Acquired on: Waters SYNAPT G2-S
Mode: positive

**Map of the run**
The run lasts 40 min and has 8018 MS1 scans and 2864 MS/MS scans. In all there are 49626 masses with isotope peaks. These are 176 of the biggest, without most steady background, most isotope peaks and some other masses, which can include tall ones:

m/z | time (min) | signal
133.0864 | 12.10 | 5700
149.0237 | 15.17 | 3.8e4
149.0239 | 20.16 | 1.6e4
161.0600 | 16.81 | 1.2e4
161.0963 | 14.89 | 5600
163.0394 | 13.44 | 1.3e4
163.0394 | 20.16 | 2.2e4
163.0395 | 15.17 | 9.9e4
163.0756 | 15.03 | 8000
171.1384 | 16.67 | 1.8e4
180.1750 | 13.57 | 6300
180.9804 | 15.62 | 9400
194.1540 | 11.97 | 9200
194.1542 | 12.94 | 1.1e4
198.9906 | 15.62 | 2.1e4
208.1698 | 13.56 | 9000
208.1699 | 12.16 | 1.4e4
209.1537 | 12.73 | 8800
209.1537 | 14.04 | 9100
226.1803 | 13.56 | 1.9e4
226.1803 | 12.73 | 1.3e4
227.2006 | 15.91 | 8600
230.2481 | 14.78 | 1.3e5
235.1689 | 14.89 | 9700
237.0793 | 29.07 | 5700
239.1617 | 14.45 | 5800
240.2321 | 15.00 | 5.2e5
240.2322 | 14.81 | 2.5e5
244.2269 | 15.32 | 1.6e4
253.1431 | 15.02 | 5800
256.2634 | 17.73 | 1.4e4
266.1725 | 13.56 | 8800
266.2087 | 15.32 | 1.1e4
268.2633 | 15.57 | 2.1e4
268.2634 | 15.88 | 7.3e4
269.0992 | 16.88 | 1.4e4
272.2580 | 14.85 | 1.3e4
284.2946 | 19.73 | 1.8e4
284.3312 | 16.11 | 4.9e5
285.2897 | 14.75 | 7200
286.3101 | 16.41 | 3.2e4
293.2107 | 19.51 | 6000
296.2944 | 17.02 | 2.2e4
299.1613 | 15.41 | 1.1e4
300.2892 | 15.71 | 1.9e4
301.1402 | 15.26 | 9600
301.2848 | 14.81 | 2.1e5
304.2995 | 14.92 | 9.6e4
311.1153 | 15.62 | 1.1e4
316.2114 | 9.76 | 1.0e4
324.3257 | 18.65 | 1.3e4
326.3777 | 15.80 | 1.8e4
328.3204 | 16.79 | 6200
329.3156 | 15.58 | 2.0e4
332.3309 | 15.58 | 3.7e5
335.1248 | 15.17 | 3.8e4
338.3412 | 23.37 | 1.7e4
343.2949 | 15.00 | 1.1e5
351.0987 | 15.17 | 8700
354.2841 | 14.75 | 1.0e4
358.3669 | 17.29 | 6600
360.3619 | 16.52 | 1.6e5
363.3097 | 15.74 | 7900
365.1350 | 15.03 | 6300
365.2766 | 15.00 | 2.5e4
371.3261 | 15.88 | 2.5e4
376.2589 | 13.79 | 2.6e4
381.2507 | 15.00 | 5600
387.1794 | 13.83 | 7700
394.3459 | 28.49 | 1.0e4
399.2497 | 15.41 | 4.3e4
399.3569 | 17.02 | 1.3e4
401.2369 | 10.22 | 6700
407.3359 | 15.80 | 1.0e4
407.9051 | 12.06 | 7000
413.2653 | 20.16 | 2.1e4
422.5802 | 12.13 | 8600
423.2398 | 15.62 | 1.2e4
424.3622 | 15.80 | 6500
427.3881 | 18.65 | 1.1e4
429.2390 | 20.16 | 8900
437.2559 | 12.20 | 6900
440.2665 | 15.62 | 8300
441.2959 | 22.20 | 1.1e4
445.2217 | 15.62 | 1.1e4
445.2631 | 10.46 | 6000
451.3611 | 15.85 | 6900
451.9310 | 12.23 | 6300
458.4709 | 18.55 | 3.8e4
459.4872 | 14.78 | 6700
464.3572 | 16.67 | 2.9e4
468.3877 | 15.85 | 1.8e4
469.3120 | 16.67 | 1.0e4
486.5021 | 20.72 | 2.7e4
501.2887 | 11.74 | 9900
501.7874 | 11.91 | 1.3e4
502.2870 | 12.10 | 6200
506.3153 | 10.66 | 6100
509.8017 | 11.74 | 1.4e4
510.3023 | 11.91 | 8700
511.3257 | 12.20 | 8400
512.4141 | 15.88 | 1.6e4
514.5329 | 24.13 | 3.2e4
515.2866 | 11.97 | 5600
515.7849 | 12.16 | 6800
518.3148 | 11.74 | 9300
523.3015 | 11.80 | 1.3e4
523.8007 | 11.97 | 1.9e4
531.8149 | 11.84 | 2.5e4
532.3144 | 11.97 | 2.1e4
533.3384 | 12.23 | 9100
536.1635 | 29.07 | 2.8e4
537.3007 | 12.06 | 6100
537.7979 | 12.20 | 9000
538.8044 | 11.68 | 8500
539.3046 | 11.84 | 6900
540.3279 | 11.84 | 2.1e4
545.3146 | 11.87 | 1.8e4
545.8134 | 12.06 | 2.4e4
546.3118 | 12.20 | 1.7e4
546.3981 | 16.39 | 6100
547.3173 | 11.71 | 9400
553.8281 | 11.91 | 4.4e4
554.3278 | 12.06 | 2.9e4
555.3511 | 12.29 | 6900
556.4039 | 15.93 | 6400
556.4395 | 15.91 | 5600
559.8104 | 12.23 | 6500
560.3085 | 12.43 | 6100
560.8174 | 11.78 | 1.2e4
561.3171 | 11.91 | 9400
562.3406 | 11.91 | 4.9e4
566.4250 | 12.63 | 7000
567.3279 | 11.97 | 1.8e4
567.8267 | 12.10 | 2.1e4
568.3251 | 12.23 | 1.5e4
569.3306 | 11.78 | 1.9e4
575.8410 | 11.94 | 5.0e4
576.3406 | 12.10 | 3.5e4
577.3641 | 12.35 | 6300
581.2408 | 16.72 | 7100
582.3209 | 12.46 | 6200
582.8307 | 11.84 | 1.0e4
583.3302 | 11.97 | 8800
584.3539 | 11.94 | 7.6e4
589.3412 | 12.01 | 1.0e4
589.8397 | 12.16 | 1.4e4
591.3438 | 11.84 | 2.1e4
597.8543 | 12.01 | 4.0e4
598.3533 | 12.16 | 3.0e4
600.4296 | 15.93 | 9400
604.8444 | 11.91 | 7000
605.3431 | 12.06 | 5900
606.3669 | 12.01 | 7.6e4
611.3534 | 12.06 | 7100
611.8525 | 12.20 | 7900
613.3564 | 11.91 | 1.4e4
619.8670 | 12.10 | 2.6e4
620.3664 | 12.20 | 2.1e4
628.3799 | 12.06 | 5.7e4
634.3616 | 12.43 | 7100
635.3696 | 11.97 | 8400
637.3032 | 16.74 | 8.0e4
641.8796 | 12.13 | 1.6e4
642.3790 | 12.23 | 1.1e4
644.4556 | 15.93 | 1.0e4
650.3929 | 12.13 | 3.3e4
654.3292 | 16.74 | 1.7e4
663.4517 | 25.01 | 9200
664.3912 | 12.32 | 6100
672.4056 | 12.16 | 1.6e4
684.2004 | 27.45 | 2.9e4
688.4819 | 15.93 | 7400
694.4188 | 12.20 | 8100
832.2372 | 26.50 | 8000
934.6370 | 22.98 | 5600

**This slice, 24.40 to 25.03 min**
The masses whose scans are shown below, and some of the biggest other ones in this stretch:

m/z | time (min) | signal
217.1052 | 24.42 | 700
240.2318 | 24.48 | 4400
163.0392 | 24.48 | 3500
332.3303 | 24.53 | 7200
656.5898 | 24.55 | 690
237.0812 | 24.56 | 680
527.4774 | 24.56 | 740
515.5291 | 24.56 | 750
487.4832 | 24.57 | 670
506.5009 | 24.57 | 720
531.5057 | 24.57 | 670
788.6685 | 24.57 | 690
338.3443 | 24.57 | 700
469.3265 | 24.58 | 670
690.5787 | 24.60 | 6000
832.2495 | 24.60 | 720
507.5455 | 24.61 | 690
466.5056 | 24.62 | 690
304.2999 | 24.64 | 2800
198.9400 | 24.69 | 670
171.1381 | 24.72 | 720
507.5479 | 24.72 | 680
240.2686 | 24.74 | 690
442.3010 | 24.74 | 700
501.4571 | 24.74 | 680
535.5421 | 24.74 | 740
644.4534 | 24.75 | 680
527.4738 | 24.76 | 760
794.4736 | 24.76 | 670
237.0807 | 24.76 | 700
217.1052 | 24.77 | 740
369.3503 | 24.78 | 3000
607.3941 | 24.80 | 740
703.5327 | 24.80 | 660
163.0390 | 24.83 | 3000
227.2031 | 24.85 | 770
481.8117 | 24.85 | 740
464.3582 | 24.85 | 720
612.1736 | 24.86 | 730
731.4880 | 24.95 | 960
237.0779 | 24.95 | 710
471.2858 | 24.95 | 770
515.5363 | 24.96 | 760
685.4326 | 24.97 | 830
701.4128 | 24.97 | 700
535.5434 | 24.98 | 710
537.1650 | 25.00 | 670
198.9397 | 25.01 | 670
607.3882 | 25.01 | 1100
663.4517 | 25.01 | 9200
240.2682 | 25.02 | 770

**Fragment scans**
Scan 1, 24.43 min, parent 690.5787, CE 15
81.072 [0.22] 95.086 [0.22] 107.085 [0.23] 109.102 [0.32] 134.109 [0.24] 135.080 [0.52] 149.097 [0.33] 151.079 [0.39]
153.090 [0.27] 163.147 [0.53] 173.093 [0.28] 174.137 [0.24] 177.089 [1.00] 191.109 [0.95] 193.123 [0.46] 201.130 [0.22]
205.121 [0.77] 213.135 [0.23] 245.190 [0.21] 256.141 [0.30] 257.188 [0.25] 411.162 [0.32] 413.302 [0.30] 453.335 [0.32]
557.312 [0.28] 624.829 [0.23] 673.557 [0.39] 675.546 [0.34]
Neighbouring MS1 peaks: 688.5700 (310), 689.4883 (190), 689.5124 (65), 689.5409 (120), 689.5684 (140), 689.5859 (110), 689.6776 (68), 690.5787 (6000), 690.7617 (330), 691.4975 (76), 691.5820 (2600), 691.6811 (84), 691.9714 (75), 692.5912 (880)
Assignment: Low-mass fragments fit 109.102 C8H13+, 95.086 C7H11+. No confident formula. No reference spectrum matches.

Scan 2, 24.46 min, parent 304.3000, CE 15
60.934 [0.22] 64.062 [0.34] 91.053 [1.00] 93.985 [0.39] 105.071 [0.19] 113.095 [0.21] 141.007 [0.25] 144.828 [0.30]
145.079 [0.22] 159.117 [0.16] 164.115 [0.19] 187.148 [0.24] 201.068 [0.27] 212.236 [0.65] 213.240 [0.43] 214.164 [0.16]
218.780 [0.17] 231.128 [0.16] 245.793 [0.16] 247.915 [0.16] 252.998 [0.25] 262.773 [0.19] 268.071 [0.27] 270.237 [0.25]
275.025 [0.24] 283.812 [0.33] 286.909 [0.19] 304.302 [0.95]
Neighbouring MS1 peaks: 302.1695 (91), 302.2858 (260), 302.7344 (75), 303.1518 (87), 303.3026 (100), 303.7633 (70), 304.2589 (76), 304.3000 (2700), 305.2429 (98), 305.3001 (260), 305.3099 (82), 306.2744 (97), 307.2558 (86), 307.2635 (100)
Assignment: [M]+ of C21H38N; a weak lead is Benzododecinium, CCCCCCCCCCCC[N+](C)(C)Cc1ccccc1 or something close to it. Some main peaks are unassigned, so the spectrum may be mixed.

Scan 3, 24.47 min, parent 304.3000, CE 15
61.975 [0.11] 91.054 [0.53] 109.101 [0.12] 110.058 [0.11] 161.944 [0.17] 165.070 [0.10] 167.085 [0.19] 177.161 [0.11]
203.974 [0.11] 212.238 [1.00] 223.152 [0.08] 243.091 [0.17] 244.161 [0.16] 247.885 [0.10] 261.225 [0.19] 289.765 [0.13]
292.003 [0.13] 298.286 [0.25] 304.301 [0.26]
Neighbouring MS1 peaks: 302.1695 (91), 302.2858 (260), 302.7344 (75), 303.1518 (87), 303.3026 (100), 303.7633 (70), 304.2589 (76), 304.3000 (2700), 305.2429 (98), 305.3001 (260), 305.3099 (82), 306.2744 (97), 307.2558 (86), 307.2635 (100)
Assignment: [M]+ of C21H38N; a weak lead is Benzododecinium, CCCCCCCCCCCC[N+](C)(C)Cc1ccccc1 or something close to it.

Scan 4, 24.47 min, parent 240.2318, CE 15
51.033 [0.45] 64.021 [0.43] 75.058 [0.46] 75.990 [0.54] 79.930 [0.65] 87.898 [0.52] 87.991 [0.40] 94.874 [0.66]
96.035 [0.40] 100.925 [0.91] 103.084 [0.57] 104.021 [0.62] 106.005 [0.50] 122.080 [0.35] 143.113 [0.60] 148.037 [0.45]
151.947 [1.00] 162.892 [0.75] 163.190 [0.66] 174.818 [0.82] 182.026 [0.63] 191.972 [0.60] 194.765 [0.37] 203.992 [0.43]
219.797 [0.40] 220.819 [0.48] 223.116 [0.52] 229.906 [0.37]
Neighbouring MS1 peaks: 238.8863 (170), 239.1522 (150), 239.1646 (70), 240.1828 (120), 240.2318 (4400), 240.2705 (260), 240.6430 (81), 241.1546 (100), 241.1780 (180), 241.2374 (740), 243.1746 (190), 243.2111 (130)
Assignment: No confident formula. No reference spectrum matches.

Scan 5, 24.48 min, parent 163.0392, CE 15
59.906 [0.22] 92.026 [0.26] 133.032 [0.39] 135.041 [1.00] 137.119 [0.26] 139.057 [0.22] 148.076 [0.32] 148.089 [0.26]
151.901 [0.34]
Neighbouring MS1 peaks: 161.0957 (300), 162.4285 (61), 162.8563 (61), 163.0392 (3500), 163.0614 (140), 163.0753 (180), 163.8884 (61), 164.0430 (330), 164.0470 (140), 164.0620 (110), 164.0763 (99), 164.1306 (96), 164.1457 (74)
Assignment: Composition C9H7O3+; not identified further. A better scan would help confirm this.

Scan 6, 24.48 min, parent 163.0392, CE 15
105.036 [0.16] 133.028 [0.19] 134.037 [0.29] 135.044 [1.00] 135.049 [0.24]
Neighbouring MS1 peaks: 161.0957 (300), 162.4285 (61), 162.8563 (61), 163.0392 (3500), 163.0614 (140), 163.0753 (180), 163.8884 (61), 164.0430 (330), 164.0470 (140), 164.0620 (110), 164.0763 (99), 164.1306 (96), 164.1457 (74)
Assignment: Ion C9H7O3+, likely [M+H]+ of C9H6O3; structure open.
Assigned peaks: 133.028 = C8H5O2+; 135.044 = C8H7O2+
Candidates, with the chance of each: 0.36 4-Methylphthalic anhydride, Cc1ccc2c(c1)C(=O)OC2=O as [M+H]+; 0.04 3-hydroxy-4-methoxy-3H-2-benzofuran-1-one, COc1cccc2c1C(O)OC2=O as [M+H-H2O]+; 0.60 other

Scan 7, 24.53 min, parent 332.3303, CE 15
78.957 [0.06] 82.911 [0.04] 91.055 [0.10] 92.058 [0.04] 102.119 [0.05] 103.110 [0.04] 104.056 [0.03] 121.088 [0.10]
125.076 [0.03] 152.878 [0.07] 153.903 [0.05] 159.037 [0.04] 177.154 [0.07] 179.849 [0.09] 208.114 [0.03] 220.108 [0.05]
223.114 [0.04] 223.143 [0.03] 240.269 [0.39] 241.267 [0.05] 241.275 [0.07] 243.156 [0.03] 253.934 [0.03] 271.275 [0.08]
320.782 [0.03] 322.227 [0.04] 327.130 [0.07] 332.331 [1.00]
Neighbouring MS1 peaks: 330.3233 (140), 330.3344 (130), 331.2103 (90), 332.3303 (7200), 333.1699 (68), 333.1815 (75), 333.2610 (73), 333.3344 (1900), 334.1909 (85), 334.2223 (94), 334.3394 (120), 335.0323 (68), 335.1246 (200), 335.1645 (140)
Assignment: [M]+ of C23H42N; a weak lead is Benzyl-dimethyl-tetradecylammonium, CCCCCCCCCCCCCC[N+](C)(C)Cc1ccccc1 or something close to it.

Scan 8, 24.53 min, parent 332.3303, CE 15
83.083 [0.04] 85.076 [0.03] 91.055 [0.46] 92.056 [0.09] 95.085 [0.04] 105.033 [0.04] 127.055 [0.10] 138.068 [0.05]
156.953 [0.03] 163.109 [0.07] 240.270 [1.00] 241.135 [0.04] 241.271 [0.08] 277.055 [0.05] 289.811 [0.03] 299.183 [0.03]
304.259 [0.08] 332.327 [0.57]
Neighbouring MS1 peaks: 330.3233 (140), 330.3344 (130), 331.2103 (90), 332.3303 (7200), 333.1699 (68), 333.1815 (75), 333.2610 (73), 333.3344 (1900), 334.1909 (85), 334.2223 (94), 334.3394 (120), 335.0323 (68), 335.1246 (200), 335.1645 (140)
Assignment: [M]+ of C23H42N; a weak lead is Benzyl-dimethyl-tetradecylammonium, CCCCCCCCCCCCCC[N+](C)(C)Cc1ccccc1 or something close to it. A better scan would help confirm this.
Assigned peaks: 91.055 = C7H7+; 95.085 = C7H11+; 240.270 = C16H34N+; 332.327 = C23H42N+ precursor

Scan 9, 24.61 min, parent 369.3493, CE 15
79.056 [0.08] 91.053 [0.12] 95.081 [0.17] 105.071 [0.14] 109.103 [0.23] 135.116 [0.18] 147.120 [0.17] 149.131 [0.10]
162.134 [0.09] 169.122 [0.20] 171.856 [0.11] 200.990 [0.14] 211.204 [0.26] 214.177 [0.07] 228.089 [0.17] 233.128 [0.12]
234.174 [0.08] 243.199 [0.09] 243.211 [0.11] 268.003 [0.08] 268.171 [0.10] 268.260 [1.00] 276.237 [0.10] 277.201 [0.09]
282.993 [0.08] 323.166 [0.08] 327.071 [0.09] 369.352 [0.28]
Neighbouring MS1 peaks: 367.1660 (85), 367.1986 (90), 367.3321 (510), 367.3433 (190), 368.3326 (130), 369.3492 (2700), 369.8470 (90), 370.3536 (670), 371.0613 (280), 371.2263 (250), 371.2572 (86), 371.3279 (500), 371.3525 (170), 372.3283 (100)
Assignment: Ranked ion formulas (unconfirmed): C22H45N2O2+, score 0.23. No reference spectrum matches.

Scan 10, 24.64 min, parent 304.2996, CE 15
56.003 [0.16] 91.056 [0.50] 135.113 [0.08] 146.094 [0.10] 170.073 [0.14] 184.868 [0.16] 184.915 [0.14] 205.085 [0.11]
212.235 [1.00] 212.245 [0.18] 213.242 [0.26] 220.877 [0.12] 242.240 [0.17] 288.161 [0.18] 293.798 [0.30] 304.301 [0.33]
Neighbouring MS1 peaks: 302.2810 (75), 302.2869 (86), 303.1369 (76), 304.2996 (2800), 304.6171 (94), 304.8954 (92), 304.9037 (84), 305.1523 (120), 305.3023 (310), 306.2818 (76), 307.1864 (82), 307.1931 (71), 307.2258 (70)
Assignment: [M]+ of C21H38N; a weak lead is Benzododecinium, CCCCCCCCCCCC[N+](C)(C)Cc1ccccc1 or something close to it. Some main peaks are unassigned, so the spectrum may be mixed.

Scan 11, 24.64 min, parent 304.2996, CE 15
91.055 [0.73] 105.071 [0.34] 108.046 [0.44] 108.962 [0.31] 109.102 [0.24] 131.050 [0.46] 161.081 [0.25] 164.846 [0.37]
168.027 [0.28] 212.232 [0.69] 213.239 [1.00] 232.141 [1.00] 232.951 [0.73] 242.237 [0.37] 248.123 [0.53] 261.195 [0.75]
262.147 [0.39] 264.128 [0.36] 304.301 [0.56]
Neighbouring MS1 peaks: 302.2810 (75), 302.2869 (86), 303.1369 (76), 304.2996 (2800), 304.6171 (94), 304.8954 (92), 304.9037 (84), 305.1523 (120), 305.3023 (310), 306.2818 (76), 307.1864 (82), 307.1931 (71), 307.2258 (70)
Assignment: Composition C21H38N+; not identified further. A better scan would help confirm this. Some main peaks are unassigned, so the spectrum may be mixed.

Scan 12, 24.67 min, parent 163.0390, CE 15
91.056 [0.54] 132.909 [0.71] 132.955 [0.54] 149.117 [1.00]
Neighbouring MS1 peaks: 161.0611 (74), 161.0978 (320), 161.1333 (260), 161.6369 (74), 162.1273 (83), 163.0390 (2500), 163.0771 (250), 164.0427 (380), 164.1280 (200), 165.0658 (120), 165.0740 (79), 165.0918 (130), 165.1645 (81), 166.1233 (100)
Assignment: Composition C9H7O3+; not identified further. A better scan would help confirm this. Some main peaks are unassigned, so the spectrum may be mixed.

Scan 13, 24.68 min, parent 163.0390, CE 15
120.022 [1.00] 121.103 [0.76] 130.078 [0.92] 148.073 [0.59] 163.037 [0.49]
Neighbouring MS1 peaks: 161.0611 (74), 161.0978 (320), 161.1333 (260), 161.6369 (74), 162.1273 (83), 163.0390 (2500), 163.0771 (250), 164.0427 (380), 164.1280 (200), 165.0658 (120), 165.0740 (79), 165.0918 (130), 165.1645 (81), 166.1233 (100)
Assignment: Composition C9H7O3+; not identified further. A better scan would help confirm this. Some main peaks are unassigned, so the spectrum may be mixed.

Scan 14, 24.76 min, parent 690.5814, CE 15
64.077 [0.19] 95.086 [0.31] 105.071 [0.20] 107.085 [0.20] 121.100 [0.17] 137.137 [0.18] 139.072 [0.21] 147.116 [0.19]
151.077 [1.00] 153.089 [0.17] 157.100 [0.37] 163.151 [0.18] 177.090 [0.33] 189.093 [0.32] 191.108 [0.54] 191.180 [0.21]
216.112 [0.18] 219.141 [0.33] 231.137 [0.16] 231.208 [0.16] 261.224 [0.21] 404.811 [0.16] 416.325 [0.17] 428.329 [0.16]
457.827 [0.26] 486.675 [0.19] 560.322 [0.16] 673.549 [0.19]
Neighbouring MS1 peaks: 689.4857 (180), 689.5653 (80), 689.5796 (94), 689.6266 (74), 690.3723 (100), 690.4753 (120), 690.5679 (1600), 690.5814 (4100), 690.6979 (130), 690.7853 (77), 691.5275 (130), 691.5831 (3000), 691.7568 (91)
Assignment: Losses from the precursor: NH3 to 673.549. Low-mass fragments fit 95.086 C7H11+. No confident formula. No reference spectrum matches.

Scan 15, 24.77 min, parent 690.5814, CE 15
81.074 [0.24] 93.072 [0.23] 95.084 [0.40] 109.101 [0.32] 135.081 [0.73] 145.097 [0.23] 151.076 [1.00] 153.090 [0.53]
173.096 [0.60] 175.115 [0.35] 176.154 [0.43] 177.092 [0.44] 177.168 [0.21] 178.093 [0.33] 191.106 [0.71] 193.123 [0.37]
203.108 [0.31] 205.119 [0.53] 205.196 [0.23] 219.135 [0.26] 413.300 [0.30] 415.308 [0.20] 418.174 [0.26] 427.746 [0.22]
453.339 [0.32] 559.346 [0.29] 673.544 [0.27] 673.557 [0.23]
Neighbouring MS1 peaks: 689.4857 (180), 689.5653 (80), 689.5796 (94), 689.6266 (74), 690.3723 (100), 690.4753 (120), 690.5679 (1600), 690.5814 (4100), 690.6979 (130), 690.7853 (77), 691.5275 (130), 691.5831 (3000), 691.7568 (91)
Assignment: Losses from the precursor: NH3 to 673.557. Ranked ion formulas (unconfirmed): C46H76NO3+, score 0.51. The first would be C46H72O3 as [M+NH4]+. Under C46H76NO3+: assigned product ions: 673.557 C46H73O3+, 453.339 C30H45O3+, 413.300 C27H41O3+, 219.135 C14H19O2+, 205.196 C15H25+, 205.119 C13H17O2+, 203.108 C13H15O2+, 193.123 C12H17O2+, 191.106 C12H15O2+, 177.092 C11H13O2+, 173.096 C12H13O+, 153.090 C9H13O2+, 151.076 C9H11O2+, 135.081 C9H11O+, 109.101 C8H13+, 95.084 C7H11+. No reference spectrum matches.

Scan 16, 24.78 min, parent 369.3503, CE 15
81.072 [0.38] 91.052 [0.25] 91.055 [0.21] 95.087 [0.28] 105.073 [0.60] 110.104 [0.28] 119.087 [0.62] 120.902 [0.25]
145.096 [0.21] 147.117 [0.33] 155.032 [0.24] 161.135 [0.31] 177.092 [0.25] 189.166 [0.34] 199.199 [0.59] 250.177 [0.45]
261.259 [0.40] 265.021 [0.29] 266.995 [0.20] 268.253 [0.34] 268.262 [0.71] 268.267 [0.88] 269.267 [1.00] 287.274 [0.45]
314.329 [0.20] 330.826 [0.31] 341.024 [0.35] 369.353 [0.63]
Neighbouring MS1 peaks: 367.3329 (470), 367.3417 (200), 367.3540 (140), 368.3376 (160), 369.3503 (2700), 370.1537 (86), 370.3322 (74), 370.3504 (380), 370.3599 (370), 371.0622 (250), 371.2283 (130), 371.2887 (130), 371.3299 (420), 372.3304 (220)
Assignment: Ion formula probably C27H45+. The call may need more than this one scan. Some main peaks are unassigned, so the spectrum may be mixed.

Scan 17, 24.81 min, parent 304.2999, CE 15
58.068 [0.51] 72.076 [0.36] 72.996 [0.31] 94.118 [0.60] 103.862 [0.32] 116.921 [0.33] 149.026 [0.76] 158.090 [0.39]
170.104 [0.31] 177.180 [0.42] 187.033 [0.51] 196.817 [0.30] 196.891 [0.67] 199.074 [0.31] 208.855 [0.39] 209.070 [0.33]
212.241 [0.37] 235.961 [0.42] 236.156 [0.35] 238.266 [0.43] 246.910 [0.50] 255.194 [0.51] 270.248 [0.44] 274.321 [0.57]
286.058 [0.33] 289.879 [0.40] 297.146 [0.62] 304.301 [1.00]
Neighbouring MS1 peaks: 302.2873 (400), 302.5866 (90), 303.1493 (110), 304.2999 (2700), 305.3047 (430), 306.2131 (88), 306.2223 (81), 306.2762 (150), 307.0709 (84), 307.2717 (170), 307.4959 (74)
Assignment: Composition C21H38N+; not identified further. A better scan would help confirm this. Some main peaks are unassigned, so the spectrum may be mixed.

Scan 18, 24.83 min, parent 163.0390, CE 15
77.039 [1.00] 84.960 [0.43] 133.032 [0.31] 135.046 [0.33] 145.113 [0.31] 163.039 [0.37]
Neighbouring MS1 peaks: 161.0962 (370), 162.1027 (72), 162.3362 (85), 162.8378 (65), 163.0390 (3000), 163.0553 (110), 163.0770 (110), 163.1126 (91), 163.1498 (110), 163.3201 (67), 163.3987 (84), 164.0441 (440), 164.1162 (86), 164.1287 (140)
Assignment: Ion C9H7O3+, likely [M+H]+ of C9H6O3; structure open.

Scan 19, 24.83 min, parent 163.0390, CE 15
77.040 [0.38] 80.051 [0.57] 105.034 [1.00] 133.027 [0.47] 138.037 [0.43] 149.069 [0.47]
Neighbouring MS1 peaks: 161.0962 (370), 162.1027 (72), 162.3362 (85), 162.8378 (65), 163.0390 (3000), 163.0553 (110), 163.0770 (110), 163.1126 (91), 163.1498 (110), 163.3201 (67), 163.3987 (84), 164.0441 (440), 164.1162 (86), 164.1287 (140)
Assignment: Ion formula probably C9H7O3+.
Assigned peaks: 77.040 = C6H5+; 105.034 = C7H5O+; 133.027 = C8H5O2+

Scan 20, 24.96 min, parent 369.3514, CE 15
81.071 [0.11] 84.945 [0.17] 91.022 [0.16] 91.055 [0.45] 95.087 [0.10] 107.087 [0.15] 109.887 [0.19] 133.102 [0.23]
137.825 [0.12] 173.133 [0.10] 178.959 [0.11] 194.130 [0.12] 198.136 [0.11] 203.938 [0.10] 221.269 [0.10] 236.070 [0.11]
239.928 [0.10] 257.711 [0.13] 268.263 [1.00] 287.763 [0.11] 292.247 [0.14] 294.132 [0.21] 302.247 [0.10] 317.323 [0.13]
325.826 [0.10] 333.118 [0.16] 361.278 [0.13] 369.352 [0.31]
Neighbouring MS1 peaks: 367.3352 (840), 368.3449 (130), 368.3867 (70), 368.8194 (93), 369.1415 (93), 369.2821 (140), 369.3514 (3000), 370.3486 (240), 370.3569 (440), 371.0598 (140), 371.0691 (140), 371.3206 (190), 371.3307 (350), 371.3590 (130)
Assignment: Low-mass fragments fit 107.087 C8H11+, 95.087 C7H11+, 81.071 C6H9+. No confident formula. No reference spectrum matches.

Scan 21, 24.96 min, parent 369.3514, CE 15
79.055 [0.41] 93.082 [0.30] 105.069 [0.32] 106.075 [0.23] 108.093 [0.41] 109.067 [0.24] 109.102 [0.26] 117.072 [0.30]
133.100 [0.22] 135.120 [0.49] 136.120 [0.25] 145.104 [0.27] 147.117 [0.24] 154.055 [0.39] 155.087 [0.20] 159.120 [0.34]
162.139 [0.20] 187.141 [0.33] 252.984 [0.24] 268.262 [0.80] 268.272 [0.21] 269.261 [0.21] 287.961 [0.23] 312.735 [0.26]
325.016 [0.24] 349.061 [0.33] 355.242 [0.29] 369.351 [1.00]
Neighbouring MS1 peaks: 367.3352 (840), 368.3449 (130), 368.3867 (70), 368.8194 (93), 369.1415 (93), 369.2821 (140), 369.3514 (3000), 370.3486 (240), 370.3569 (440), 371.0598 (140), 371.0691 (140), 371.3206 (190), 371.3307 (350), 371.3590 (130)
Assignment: Ion formula probably C27H45+. The call may need more than this one scan. Some main peaks are unassigned, so the spectrum may be mixed.

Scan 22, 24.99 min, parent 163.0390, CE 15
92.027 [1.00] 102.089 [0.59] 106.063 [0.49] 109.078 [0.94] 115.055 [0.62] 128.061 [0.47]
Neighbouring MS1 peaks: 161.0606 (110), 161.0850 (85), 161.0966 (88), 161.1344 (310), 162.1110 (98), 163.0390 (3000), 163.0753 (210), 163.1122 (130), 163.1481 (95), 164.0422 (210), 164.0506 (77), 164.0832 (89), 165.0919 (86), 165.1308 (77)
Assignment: Ion formula probably C9H7O3+. A better scan would help confirm this. Some main peaks are unassigned, so the spectrum may be mixed.

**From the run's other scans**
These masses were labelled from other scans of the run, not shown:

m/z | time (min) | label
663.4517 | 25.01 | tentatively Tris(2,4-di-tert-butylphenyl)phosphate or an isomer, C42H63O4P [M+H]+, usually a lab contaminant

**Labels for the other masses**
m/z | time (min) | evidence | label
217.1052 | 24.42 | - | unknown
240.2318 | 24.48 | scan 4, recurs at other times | unknown (perhaps background, or a peak's tail)
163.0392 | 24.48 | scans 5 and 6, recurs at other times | probably C9H6O3 [M+H]+ (perhaps background, or a peak's tail)
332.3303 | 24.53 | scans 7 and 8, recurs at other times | tentatively Benzyl-dimethyl-tetradecylammonium or an isomer, C23H42N [M]+, usually a lab contaminant (perhaps background, or a peak's tail)
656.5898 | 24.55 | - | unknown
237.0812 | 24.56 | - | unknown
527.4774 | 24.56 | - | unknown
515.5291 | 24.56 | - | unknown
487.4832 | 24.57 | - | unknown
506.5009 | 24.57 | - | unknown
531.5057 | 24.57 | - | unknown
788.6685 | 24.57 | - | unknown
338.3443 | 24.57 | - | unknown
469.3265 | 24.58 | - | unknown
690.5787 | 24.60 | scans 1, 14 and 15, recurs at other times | unknown (perhaps background, or a peak's tail)
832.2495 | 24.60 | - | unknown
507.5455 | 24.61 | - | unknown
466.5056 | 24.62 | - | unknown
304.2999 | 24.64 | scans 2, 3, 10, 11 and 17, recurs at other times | tentatively Benzododecinium or an isomer, C21H38N [M]+ (the spectrum may be mixed), usually a lab contaminant (perhaps background, or a peak's tail)
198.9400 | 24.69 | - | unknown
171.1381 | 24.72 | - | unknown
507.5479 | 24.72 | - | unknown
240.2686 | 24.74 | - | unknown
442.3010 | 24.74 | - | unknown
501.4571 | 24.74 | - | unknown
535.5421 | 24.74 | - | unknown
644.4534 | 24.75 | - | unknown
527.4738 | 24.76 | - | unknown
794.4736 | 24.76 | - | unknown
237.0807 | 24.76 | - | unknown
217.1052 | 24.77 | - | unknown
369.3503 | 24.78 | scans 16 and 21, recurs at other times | tentatively C27H45+ (the spectrum may be mixed) (perhaps background, or a peak's tail)
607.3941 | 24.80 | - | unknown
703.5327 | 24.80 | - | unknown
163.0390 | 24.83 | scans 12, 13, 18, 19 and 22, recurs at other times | probably C9H6O3 [M+H]+ (perhaps background, or a peak's tail)
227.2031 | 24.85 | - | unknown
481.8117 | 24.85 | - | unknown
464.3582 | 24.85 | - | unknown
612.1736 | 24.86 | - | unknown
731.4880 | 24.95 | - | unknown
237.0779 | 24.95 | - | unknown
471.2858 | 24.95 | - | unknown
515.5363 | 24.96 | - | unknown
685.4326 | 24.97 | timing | probably [M+Na]+ of the molecule that gives 663.4517 (tentatively Tris(2,4-di-tert-butylphenyl)phosphate or an isomer), usually a lab contaminant
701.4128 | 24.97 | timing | probably [M+K]+ of the molecule that gives 663.4517 (tentatively Tris(2,4-di-tert-butylphenyl)phosphate or an isomer), usually a lab contaminant
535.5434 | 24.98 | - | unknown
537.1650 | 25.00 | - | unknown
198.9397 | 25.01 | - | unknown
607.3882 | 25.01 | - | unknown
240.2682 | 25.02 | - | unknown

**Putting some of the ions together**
- At 25.01 min, 3 masses probably come from one molecule, tentatively Tris(2,4-di-tert-butylphenyl)phosphate or an isomer (C42H63O4P), usually a lab contaminant: 663.4517 [M+H]+, 685.4326 [M+Na]+ and 701.4128 [M+K]+.